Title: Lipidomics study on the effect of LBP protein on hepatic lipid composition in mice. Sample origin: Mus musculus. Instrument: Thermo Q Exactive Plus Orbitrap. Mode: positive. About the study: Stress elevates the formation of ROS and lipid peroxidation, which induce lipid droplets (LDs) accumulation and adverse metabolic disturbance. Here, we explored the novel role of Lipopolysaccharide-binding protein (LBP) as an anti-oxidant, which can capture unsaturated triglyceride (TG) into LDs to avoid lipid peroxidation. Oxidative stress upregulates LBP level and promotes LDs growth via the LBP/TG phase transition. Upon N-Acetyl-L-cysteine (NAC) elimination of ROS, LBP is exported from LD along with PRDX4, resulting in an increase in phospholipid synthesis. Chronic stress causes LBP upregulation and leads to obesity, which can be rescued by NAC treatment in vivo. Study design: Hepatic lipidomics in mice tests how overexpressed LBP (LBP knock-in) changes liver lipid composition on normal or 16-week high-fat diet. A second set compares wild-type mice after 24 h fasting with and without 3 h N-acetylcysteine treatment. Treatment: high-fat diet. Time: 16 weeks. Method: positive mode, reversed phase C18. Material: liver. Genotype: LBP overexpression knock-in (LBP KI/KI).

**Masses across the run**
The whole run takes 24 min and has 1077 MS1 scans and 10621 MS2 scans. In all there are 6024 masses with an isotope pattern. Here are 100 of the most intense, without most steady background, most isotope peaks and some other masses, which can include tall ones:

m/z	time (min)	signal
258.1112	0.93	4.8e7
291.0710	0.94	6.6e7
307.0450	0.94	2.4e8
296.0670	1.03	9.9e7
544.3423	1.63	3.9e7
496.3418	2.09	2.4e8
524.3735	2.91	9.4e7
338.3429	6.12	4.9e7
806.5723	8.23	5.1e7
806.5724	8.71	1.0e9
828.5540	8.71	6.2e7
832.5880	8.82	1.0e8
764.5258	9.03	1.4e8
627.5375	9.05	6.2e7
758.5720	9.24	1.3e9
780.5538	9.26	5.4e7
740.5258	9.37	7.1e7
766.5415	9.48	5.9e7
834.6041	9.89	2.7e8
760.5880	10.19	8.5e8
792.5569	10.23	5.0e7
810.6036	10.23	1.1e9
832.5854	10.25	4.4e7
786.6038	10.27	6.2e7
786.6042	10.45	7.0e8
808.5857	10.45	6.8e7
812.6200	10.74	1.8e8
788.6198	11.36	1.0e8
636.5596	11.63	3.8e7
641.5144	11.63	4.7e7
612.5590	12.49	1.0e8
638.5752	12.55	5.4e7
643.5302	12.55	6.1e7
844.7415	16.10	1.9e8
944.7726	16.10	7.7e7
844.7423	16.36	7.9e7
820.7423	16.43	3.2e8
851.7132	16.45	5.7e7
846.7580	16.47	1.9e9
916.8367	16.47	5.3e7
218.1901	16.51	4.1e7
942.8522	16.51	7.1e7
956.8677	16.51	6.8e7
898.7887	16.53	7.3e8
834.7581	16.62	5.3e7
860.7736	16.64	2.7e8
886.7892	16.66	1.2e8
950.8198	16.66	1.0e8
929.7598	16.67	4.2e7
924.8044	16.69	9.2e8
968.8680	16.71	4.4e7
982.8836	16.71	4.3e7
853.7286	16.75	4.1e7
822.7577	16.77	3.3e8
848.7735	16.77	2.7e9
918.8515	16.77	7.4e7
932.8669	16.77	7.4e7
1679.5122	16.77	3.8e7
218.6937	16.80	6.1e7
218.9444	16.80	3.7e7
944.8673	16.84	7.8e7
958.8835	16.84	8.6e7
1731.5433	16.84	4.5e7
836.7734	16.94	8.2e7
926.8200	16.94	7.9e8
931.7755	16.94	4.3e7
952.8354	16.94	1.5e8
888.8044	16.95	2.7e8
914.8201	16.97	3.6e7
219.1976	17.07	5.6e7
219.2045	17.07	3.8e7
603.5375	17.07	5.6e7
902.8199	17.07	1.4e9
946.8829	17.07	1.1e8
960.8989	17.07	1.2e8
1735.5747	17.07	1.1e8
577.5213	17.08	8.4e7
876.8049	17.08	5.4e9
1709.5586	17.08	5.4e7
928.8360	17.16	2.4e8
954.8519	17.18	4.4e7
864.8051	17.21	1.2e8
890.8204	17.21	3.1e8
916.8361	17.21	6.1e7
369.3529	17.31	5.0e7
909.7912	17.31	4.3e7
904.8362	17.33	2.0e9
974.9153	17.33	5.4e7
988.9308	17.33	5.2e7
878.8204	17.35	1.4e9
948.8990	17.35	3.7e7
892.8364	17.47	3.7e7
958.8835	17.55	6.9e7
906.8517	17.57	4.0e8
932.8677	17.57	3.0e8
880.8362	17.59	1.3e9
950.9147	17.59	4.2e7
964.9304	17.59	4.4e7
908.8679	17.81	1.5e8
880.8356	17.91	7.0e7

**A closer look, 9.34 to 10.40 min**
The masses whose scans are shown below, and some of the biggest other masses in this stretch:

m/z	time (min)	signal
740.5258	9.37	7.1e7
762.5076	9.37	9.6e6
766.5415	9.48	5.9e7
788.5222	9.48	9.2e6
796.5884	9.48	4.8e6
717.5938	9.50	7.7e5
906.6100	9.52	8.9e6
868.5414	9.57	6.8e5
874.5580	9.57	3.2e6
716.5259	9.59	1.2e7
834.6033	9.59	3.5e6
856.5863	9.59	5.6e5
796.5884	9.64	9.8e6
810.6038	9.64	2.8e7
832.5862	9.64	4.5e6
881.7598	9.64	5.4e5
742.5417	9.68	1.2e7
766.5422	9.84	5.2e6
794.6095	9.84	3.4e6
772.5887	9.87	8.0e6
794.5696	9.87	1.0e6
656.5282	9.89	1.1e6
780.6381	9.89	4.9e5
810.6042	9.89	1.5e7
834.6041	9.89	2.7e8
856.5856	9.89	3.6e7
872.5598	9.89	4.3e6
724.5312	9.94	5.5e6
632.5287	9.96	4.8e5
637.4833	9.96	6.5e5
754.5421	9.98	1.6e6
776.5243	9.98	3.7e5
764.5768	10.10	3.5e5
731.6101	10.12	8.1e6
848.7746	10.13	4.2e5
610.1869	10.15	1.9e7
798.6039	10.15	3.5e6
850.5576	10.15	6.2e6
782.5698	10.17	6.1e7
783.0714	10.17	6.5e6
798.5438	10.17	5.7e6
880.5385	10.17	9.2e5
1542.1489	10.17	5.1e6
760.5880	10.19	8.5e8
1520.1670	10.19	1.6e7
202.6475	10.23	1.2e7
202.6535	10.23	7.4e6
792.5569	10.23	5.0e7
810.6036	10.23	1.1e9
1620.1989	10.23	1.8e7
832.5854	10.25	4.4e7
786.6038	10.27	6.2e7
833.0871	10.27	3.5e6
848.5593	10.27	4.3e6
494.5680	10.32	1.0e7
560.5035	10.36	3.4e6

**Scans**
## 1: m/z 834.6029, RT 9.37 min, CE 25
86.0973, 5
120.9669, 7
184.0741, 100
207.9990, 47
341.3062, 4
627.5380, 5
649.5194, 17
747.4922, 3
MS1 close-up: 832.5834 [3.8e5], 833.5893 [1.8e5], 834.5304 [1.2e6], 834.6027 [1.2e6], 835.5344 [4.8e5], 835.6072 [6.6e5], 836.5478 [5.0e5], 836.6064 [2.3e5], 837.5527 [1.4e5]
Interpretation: Assigned product ions: 627.5380 C41H71O4+, 184.0741 C5H15NO4P+, 86.0973 C5H12N+. [M+H]+ of PC 40:6, C48H84NO8P (rule-based lipid annotation).

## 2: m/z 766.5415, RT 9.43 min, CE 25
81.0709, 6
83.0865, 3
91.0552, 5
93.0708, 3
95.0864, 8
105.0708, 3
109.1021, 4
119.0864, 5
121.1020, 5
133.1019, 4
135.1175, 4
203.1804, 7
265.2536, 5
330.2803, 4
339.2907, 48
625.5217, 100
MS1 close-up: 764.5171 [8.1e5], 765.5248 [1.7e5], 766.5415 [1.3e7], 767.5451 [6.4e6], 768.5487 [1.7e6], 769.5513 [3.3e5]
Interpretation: Assigned product ions: 203.1804 C15H23+, 95.0864 C7H11+. Fragments are those of a phosphatidylethanolamine. Mass fits PE 38:5, C43H76NO8P, as [M+H]+.

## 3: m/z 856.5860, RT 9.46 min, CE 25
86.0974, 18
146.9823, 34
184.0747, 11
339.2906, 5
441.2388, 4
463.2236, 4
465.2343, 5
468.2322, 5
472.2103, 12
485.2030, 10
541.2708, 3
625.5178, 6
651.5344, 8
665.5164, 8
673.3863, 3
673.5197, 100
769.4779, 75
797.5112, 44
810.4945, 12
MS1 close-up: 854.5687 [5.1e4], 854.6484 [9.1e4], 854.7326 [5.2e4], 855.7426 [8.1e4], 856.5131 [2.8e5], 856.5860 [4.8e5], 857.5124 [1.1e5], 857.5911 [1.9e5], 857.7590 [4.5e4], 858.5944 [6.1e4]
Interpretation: Elutes with scan 1, and together they fit one molecule, C48H84NO8P, as [M+H]+ there and [M+Na]+ here. Assigned product ions: 472.2103 C20H36NNaO8P+, 339.2906 C19H40NaO3+, 146.9823 C2H5NaO4P+, 86.0974 C5H12N+. [M+Na]+ of PC 40:6, C48H84NO8P. (p = 0.93)

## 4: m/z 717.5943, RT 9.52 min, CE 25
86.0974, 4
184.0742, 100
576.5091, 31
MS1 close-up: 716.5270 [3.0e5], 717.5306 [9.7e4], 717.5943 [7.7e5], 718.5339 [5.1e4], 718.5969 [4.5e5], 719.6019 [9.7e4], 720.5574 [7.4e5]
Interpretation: Fragments: 184.0742 C5H15NO4P+, 86.0974 C5H12N+. SM 35:1;O2, C40H81N2O6P, [M+H]+; sphingomyelin by its class-specific fragments.

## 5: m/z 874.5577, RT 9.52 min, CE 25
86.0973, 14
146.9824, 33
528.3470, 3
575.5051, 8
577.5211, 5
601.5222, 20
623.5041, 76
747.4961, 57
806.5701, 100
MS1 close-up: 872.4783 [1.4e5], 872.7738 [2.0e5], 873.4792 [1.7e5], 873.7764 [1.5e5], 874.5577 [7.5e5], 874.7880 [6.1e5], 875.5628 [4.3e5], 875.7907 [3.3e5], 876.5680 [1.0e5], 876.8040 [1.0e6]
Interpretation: Best ion formula, uncertain: C47H82NNaO10P+. This ion alone may not settle the call.

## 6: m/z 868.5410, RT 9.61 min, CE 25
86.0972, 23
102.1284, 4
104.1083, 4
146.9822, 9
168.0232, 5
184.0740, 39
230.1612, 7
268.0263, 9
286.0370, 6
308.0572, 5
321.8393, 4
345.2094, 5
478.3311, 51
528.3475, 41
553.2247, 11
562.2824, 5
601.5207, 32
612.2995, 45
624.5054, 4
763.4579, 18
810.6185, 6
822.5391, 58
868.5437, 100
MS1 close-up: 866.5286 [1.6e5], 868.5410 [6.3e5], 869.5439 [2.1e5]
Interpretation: Neutral losses: CH2O2 to 822.5391. Low-mass fragments fit 104.1083 C5H14NO+, 102.1284 C6H16N+, 86.0972 C5H12N+.

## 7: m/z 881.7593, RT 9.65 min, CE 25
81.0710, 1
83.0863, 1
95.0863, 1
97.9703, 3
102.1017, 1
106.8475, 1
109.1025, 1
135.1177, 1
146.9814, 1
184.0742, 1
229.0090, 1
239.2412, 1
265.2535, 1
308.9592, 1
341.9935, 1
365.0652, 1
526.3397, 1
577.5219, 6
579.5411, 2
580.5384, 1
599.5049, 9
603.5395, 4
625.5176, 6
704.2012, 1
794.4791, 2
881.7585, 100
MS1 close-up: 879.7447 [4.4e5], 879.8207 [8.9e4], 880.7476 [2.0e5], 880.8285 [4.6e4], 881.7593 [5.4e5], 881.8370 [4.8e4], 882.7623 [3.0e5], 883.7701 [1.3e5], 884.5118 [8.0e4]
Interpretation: Low-mass fragments fit 135.1177 C10H15+, 109.1025 C8H13+, 95.0863 C7H11+, 83.0863 C6H11+, 81.0710 C6H9+.

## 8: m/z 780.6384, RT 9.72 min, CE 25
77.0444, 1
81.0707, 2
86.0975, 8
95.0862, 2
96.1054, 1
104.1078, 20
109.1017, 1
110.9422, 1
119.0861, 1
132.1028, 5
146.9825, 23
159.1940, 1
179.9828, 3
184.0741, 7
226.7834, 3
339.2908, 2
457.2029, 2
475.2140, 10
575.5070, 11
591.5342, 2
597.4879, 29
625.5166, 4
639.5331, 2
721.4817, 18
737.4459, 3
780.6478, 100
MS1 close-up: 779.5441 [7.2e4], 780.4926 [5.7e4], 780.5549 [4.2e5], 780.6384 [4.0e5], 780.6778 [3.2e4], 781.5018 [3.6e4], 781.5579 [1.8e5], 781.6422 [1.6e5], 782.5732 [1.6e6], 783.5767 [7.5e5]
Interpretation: Low-mass fragments fit 132.1028 C6H14NO2+, 104.1078 C5H14NO+, 95.0862 C7H11+, 86.0975 C5H12N+, 81.0707 C6H9+. Often a marker: 104.1078 (choline); isomers are possible. The spectrum may be mixed.

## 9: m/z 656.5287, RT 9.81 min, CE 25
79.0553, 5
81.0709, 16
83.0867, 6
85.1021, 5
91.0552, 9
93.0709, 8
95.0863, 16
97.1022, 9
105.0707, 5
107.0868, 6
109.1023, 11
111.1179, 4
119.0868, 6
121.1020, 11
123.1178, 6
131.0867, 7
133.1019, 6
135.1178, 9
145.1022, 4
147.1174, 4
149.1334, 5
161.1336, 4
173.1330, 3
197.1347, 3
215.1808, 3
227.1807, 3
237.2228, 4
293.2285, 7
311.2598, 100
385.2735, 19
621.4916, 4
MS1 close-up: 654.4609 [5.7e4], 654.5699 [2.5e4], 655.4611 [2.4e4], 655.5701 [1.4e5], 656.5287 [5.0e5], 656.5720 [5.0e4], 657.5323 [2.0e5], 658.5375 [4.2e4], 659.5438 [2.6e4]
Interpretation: Fragments: 311.2598 C19H35O3+, 95.0863 C7H11+. Best ion formula, uncertain: C41H70NO5+.

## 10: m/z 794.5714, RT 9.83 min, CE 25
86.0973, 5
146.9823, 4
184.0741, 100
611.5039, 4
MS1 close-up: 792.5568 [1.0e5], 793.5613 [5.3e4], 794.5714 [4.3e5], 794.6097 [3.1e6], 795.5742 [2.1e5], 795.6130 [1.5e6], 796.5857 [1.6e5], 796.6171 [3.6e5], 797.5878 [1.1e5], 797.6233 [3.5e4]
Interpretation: Ion formula C43H82NNaO8P+; adduct and structure open. (p = 0.98) Likely class: Glycerophospholipids. This ion alone may not settle the call.

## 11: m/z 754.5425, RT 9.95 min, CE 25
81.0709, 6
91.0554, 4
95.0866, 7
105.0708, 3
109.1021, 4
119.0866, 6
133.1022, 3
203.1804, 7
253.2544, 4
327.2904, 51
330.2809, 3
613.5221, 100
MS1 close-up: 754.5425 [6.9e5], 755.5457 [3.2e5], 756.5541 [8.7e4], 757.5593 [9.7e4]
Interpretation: Fragment formulas: 613.5221 C40H69O4+, 203.1804 C15H23+, 95.0866 C7H11+, 81.0709 C6H9+. PE 37:4, C42H76NO8P, [M+H]+; phosphatidylethanolamine by its class-specific fragments. Sum composition; the individual chains are not resolved.

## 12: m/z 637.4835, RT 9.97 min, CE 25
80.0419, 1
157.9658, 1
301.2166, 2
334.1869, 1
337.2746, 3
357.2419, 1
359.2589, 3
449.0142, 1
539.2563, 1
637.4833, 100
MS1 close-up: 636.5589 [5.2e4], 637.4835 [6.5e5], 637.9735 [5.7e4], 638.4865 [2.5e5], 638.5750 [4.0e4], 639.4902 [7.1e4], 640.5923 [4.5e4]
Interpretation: Best ion formula, uncertain: C39H66NaO5+.

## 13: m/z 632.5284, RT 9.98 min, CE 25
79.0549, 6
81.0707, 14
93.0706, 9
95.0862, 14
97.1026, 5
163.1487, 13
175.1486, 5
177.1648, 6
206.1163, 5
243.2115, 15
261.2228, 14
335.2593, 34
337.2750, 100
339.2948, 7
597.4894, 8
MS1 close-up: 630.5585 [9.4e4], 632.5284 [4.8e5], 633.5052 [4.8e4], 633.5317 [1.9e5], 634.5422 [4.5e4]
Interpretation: Fragments: 261.2228 C18H29O+, 163.1487 C12H19+, 95.0862 C7H11+, 81.0707 C6H9+. Lipid: DG 18:2_18:3 (C39H66O5, [M+NH4]+).

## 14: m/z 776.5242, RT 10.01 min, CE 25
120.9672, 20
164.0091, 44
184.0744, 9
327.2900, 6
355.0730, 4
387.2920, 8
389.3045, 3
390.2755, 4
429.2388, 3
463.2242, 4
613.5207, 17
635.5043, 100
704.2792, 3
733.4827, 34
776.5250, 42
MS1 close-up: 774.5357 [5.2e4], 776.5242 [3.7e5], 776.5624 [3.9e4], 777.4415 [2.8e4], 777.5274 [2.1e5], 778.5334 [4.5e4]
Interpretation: Appears at about the same time as scan 11, and the two masses fit one molecule, C42H76NO8P, as [M+H]+ there and [M+Na]+ here. So this ion is probably C42H76NNaO8P+.

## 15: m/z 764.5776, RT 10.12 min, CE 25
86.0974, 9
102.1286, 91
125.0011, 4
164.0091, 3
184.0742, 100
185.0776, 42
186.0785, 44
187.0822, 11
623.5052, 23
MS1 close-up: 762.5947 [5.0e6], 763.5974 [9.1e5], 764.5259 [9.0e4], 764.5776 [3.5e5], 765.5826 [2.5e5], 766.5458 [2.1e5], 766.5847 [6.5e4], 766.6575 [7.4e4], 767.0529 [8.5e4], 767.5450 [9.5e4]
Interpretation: Low-mass fragments fit 102.1286 C6H16N+, 86.0974 C5H12N+.

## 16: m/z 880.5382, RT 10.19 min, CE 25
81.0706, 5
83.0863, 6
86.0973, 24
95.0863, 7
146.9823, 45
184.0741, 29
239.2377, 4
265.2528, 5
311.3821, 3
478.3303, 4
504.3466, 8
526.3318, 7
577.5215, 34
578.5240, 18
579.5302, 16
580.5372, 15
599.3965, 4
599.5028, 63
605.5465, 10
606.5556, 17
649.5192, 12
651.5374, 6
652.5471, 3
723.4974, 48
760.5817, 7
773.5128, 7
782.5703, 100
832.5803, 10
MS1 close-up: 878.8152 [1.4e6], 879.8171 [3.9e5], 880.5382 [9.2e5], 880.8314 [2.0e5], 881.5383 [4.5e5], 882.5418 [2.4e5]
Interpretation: Low-mass fragments fit 95.0863 C7H11+, 86.0973 C5H12N+, 83.0863 C6H11+.

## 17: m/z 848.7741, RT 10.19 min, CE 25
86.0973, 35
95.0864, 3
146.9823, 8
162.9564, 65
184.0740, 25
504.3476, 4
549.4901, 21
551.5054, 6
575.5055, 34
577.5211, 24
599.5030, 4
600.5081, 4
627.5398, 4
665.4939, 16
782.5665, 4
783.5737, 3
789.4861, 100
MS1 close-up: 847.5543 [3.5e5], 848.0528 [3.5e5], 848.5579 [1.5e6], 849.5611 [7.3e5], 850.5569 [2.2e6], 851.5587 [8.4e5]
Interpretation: Best ion formula, uncertain: C53H102NO6+.

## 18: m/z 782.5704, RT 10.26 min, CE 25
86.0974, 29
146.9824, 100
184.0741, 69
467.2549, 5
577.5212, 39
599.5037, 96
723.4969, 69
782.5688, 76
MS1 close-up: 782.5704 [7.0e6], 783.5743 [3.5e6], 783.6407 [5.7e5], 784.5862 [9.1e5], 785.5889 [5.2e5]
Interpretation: Assigned ions: 723.4969 C39H73NaO8P+, 599.5037 C37H68NaO4+, 577.5212 C35H70NaO4+, 146.9824 C2H5NaO4P+. PC 34:1, C42H82NO8P, [M+Na]+ (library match). Belongs to phosphatidylcholine.

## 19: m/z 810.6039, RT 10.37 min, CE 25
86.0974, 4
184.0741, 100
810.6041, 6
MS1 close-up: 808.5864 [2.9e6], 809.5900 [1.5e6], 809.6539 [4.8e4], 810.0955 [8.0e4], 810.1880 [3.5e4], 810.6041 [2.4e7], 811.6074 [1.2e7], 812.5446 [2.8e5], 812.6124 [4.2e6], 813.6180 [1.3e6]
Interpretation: Assigned ions: 184.0741 C5H15NO4P+, 86.0974 C5H12N+. Likely formula C46H84NO8P ([M+H]+, ion C46H85NO8P+). (p = 1.00) Likely class: Glycerophospholipids.

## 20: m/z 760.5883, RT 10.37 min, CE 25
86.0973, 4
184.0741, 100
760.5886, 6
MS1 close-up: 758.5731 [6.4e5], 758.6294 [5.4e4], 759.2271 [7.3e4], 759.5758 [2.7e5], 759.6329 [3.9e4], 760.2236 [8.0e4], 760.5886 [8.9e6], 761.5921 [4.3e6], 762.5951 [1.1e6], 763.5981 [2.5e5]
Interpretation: Elutes with scan 18, and together they fit one molecule, C42H82NO8P, as [M+Na]+ there and [M+H]+ here. The ion is then C42H83NO8P+.

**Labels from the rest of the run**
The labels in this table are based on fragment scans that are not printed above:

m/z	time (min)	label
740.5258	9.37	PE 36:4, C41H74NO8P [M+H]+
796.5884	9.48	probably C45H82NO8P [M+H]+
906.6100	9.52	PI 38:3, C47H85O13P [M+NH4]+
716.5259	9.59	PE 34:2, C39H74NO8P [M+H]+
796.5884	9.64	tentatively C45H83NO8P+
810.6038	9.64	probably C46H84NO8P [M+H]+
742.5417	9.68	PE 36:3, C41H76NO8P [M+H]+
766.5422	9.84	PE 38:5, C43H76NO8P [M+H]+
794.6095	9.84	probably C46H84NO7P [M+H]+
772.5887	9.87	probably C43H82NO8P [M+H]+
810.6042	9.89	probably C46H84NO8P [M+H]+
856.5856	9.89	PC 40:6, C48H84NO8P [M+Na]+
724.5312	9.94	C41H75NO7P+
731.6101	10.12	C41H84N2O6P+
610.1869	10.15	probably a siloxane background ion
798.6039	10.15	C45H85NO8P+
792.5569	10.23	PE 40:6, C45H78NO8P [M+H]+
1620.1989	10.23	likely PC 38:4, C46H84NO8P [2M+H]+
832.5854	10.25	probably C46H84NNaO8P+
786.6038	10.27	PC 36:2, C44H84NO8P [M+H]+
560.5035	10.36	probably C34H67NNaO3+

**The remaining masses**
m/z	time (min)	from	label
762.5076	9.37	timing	probably [M+Na]+ of the molecule that gives 740.5258 (PE 36:4)
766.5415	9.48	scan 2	PE 38:5, C43H76NO8P [M+H]+
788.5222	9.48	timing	probably [M+Na]+ of the molecule that gives 766.5415 (PE 38:5)
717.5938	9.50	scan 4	SM 35:1;O2, C40H81N2O6P [M+H]+
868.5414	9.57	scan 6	no label
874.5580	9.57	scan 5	tentatively C47H82NNaO10P+
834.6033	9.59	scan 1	PC 40:6, C48H84NO8P [M+H]+
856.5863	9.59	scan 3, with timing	probably [M+Na]+ of the molecule that gives 834.6033 (PC 40:6)
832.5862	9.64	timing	probably [M+Na]+ of the molecule that gives 810.6038 (C46H84NO8P)
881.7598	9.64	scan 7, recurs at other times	no label (perhaps background, or a peak's tail)
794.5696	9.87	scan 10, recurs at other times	probably C43H82NNaO8P+ (perhaps background, or a peak's tail)
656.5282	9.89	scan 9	tentatively C41H70NO5+
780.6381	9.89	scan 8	no label
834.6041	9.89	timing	probably [M+H]+ of the molecule that gives 856.5856 (PC 40:6)
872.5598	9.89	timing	probably [M+K]+ of the molecule that gives 856.5856 (PC 40:6)
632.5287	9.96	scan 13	DG 18:2_18:3, C39H66O5 [M+NH4]+
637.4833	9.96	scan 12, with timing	probably [M+Na]+ of the molecule that gives 632.5287 (DG 18:2_18:3)
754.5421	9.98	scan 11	PE 37:4, C42H76NO8P [M+H]+
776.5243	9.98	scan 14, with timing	probably [M+Na]+ of the molecule that gives 754.5421 (PE 37:4)
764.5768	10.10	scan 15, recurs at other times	no label (perhaps background, or a peak's tail)
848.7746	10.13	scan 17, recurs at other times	tentatively C53H102NO6+ (perhaps background, or a peak's tail)
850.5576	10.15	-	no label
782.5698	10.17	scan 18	putatively PC 34:1, C42H82NO8P [M+Na]+
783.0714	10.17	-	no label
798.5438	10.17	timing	probably [M+K]+ of the molecule that gives 782.5698 (putatively PC 34:1)
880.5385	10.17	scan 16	no label
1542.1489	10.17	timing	probably [2M+Na]+ of the molecule that gives 782.5698 (putatively PC 34:1)
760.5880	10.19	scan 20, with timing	probably [M+H]+ of the molecule that gives 782.5698 (putatively PC 34:1)
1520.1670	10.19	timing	probably [2M+H]+ of the molecule that gives 782.5698 (putatively PC 34:1)
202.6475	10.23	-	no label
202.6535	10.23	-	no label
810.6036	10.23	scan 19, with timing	probably [M+H]+ of the molecule that gives 1620.1989 (likely PC 38:4)
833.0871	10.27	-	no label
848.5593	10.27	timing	probably [M+K]+ of the molecule that gives 832.5854 (C46H84NO8P)
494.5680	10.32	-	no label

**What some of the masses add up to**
- At 9.37 min, 2 masses probably come from one molecule, PE 36:4 (C41H74NO8P): 740.5258 [M+H]+ and 762.5076 [M+Na]+.
- At 9.48 min, 2 masses probably come from one molecule, PE 38:5 (C43H76NO8P): 766.5415 [M+H]+ and 788.5222 [M+Na]+.
- At 9.59 min, 2 masses probably come from one molecule, PC 40:6 (C48H84NO8P): 834.6033 [M+H]+ and 856.5863 [M+Na]+.
- At 9.64 min, 2 masses probably come from one molecule, C46H84NO8P: 810.6038 [M+H]+ and 832.5862 [M+Na]+.
- At 9.89 min, 3 masses probably come from one molecule, PC 40:6 (C48H84NO8P): 856.5856 [M+Na]+, 834.6041 [M+H]+ and 872.5598 [M+K]+.
- At 9.96 min, 2 masses probably come from one molecule, DG 18:2_18:3 (C39H66O5): 632.5287 [M+NH4]+ and 637.4833 [M+Na]+.
- At 9.98 min, 2 masses probably come from one molecule, PE 37:4 (C42H76NO8P): 754.5421 [M+H]+ and 776.5243 [M+Na]+.
- At 10.17 min, 5 masses probably come from one molecule, putatively PC 34:1 (C42H82NO8P): 782.5698 [M+Na]+, 760.5880 [M+H]+, 798.5438 [M+K]+, 1520.1670 [2M+H]+ and 1542.1489 [2M+Na]+.
- At 10.23 min, 2 masses probably come from one molecule, likely PC 38:4 (C46H84NO8P): 1620.1989 [2M+H]+ and 810.6036 [M+H]+.
- At 10.25 min, 2 masses probably come from one molecule, C46H84NO8P: 832.5854 [M+Na]+ and 848.5593 [M+K]+.